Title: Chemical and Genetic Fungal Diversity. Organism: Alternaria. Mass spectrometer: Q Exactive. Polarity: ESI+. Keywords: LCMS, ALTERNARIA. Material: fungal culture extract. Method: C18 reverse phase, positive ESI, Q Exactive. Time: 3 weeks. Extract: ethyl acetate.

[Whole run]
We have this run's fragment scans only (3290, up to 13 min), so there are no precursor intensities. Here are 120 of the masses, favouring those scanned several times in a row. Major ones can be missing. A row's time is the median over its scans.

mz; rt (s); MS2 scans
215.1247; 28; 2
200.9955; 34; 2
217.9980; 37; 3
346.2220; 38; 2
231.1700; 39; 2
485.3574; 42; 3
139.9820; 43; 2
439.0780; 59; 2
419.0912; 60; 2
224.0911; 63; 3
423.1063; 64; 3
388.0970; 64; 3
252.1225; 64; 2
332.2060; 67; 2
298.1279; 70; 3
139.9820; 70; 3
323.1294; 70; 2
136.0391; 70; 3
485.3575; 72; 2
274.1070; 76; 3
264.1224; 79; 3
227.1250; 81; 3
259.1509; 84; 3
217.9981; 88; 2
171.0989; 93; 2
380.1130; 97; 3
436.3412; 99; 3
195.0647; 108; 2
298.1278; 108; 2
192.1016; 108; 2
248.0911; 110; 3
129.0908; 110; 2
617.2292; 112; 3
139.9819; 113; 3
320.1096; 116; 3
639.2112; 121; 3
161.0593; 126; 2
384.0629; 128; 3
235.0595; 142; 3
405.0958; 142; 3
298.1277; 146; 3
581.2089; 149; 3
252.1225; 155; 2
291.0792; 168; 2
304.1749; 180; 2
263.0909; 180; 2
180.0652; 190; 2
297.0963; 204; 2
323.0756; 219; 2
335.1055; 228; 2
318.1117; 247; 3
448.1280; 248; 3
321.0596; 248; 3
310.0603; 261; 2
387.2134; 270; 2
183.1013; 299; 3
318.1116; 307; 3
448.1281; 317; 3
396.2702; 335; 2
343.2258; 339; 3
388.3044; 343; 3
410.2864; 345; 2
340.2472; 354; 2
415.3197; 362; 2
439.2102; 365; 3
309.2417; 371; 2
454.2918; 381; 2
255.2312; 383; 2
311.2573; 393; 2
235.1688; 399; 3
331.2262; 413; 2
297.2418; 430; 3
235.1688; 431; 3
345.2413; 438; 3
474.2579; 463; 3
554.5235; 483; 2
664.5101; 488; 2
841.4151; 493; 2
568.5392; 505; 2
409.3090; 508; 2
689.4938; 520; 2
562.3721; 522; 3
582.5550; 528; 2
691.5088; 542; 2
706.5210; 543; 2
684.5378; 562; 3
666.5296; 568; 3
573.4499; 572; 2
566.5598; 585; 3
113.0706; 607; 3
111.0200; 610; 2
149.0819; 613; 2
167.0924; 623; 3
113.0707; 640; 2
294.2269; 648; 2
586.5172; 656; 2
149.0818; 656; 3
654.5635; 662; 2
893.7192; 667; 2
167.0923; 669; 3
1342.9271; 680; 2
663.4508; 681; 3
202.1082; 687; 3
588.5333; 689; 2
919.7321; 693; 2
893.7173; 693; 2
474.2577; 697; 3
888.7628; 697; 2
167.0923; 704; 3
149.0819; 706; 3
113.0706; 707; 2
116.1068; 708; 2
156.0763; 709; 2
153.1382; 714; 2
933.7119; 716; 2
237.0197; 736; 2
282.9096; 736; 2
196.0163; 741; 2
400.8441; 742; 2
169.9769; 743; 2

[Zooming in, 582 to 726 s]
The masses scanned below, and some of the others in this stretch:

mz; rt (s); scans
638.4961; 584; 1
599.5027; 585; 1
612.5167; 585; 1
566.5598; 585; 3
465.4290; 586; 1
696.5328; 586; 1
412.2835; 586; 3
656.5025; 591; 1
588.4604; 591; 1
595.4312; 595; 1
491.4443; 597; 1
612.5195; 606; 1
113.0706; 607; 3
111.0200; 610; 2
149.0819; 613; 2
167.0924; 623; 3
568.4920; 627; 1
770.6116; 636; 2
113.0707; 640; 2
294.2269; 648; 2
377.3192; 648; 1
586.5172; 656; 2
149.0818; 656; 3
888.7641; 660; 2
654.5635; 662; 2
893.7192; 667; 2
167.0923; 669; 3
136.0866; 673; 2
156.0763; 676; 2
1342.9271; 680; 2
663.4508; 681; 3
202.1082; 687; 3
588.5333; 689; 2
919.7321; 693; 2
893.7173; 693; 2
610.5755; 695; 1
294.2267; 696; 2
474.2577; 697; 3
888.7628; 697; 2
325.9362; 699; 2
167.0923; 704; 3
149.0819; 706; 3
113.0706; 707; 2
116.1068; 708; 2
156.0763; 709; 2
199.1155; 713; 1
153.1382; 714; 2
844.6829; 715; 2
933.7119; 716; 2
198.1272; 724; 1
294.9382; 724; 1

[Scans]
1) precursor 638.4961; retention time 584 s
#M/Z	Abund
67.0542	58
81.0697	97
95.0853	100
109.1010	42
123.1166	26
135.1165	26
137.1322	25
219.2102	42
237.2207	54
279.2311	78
Ion formula probably C37H68NO7+. This ion alone may not settle the call.
Fragment ions:
279.2311 C18H31O2+
237.2207 C16H29O+
219.2102 C16H27+
137.1322 C10H17+
135.1165 C10H15+
123.1166 C9H15+
109.1010 C8H13+
95.0853 C7H11+
81.0697 C6H9+
67.0542 C5H7+

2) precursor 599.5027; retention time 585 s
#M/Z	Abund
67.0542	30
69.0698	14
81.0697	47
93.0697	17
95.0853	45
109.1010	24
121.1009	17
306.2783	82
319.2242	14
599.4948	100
Fragments with one fitting formula: 109.1010 C8H13+, 95.0853 C7H11+, 93.0697 C7H9+, 81.0697 C6H9+, 69.0698 C5H9+, 67.0542 C5H7+. Formula: undetermined. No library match.

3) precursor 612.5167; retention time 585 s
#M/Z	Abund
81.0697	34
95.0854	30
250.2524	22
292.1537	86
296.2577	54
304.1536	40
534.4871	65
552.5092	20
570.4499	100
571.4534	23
Ion formula probably C36H70NO6+. This scan alone may not settle the call.
Fragment ions:
534.4871 C34H64NO3+ loss of C2H6O3
296.2577 C18H34NO2+
250.2524 C17H32N+
95.0854 C7H11+
81.0697 C6H9+

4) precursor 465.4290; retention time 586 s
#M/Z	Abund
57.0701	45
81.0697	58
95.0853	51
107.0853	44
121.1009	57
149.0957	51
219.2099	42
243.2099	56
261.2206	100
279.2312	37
Tentative formulas, best first: C30H57O3+, score 0.96. Under C30H57O3+: fragment formulas: 279.2312 C18H31O2+, 243.2099 C18H27+, 219.2099 C16H27+, 149.0957 C10H13O+, 107.0853 C8H11+, 95.0853 C7H11+, 81.0697 C6H9+, 57.0701 C4H9+. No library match. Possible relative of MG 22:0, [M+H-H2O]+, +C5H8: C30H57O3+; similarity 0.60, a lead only.

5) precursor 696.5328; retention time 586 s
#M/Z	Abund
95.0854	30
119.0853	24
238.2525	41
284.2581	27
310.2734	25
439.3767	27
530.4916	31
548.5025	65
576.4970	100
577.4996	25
Fragments with one fitting formula: 119.0853 C9H11+, 95.0854 C7H11+. Formula: undetermined. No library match.

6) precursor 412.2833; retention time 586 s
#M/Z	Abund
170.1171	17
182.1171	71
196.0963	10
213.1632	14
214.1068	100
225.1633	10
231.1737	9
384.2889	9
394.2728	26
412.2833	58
The ion is C26H38NO3+. Class: Prenol lipids.
Fragment ions:
412.2833 C26H38NO3+ precursor
394.2728 C26H36NO2+ loss of H2O
384.2889 C25H38NO2+ loss of CO
231.1737 C16H23O+ loss of C10H15NO2
225.1633 C17H21+ loss of C9H17NO3
213.1632 C16H21+ loss of C10H17NO3
196.0963 C10H14NO3+
182.1171 C10H16NO2+
170.1171 C9H16NO2+

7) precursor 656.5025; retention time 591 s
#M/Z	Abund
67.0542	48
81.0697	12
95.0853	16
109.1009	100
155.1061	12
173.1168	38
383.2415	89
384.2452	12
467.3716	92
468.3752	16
Fragments with one fitting formula: 173.1168 C9H17O3+, 155.1061 C9H15O2+, 109.1009 C8H13+, 95.0853 C7H11+, 81.0697 C6H9+, 67.0542 C5H7+. Formula: undetermined. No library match.

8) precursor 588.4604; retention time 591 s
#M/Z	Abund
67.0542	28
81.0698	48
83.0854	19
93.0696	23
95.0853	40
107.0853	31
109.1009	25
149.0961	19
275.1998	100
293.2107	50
Ion formula probably C36H62NO5+.
Fragment ions:
293.2107 C18H29O3+
275.1998 C18H27O2+
149.0961 C10H13O+
109.1009 C8H13+
107.0853 C8H11+
95.0853 C7H11+
93.0696 C7H9+
83.0854 C6H11+
81.0698 C6H9+
67.0542 C5H7+

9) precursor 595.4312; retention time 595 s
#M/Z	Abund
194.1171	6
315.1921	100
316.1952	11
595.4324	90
Ion formula probably C36H60NaO5+. This ion alone may not settle the call.
Fragment ions:
595.4324 C36H60NaO5+ precursor
315.1921 C18H28NaO3+

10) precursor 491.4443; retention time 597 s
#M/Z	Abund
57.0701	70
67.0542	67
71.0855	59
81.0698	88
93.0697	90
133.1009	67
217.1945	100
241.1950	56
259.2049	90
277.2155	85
C32H59O3+; most likely C32H58O3 as [M+H]+. No structure assigned.
Fragment ions:
277.2155 C18H29O2+
259.2049 C18H27O+
241.1950 C18H25+
217.1945 C16H25+
133.1009 C10H13+
93.0697 C7H9+
81.0698 C6H9+
71.0855 C5H11+
67.0542 C5H7+
57.0701 C4H9+

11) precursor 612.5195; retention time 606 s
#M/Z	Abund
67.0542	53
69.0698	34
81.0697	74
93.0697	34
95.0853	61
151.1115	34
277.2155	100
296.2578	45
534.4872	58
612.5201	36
Formula only (level 4): C36H69NO6, [M+H]+.
Fragment ions:
612.5201 C36H70NO6+ precursor
534.4872 C34H64NO3+ loss of C2H6O3
296.2578 C18H34NO2+
277.2155 C18H29O2+
151.1115 C10H15O+
95.0853 C7H11+
93.0697 C7H9+
81.0697 C6H9+
69.0698 C5H9+
67.0542 C5H7+

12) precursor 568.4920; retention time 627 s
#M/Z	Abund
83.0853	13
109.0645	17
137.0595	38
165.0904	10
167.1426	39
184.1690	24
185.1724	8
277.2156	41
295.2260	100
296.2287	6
Formula only (level 4): ion C34H66NO5+; adduct uncertain.
Fragment ions:
295.2260 C18H31O3+
277.2156 C18H29O2+
184.1690 C11H22NO+
167.1426 C11H19O+
165.0904 C10H13O2+
137.0595 C8H9O2+
109.0645 C7H9O+
83.0853 C6H11+

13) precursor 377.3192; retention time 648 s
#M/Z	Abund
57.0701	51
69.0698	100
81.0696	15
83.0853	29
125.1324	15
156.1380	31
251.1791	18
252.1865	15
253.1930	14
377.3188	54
C28H41+; most likely C28H44O2 as [M+H-2H2O]+. No structure assigned. Class: Steroids and steroid derivatives.
Chance of each structure for C28H44O2 [M+H-2H2O]+:
0.21 5,6-Epoxyergosterol, CC(C)C(C)C=CC(C)C1CCC2C3=CC4OC45CC(O)CCC5(C)C3CCC21C
0.04 CC(C)C(C)C=CC(C)C1CCC2C3=CCC4(O)CC(O)CCC4(C)C3=CCC21C (in silico)
0.04 CC(C)C(C)C=CC(C)C1CCC2C3=CC(O)C4=CC(O)CCC4(C)C3CCC21C (in silico)
0.71 other
Fragment ions:
377.3188 C28H41+ precursor
252.1865 C19H24+•
251.1791 C19H23+ loss of C9H18
125.1324 C9H17+
83.0853 C6H11+
81.0696 C6H9+
69.0698 C5H9+
57.0701 C4H9+

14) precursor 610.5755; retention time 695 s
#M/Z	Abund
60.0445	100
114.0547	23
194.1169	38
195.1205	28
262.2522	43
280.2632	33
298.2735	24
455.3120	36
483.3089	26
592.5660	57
C38H76NO4+; most likely C38H75NO4 as [M+H]+. No structure assigned.
Fragment ions:
592.5660 C38H74NO3+ loss of H2O
298.2735 C18H36NO2+
280.2632 C18H34NO+
262.2522 C18H32N+
194.1169 C11H16NO2+
114.0547 C5H8NO2+
60.0445 C2H6NO+

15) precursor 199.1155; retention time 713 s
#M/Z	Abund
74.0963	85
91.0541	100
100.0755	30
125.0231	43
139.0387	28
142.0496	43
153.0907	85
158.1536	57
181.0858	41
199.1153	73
Ion formula probably C10H16NO3+. The selected precursor is its M+1 isotope peak.

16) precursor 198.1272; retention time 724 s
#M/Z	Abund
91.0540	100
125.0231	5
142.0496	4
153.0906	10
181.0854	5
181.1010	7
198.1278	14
The ion is C14H16N+.
Fragment ions:
198.1278 C14H16N+ precursor
181.1010 C14H13+ loss of NH3
91.0540 C7H7+ loss of C7H9N

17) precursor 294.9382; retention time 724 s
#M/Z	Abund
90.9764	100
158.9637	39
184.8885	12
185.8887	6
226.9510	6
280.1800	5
Reads as salt cluster ion.

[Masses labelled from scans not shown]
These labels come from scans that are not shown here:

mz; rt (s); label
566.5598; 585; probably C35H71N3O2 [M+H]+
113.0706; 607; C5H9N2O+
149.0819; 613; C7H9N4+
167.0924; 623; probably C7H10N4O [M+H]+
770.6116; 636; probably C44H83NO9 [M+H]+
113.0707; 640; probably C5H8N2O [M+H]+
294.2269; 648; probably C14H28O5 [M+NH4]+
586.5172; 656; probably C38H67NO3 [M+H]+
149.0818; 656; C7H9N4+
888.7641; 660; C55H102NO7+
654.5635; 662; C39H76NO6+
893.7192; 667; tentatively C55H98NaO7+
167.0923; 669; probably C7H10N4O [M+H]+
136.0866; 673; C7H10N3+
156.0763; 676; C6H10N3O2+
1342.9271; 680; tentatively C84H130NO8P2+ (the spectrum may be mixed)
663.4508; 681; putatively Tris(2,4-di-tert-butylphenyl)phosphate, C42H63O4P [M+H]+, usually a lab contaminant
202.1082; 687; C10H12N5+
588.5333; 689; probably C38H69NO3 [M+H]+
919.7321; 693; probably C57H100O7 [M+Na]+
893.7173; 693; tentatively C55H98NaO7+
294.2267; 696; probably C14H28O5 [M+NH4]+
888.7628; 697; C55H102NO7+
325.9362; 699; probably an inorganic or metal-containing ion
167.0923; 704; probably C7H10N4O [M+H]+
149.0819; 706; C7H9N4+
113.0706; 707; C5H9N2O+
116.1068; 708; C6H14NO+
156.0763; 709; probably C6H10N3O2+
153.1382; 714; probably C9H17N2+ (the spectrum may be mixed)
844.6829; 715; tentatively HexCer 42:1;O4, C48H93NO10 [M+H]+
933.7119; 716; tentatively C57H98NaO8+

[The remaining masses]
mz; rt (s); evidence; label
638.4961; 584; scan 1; tentatively C37H68NO7+
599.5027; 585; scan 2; unassigned
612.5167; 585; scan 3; tentatively C36H70NO6+
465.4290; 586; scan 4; unassigned
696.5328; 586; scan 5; unassigned
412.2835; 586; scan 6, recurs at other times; C26H38NO3+ (perhaps background, or a peak's tail)
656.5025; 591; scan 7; unassigned
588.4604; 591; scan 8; tentatively C36H62NO5+
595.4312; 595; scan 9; tentatively C36H60NaO5+
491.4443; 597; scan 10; probably C32H58O3 [M+H]+
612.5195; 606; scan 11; probably C36H69NO6 [M+H]+
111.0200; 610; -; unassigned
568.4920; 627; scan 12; C34H66NO5+
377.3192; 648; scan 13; probably C28H44O2 [M+H-2H2O]+
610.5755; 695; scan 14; probably C38H75NO4 [M+H]+
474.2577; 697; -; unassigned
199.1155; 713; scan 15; perhaps an isotope peak of C10H16NO3+
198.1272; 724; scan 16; C14H16N+
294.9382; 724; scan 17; probably a salt cluster ion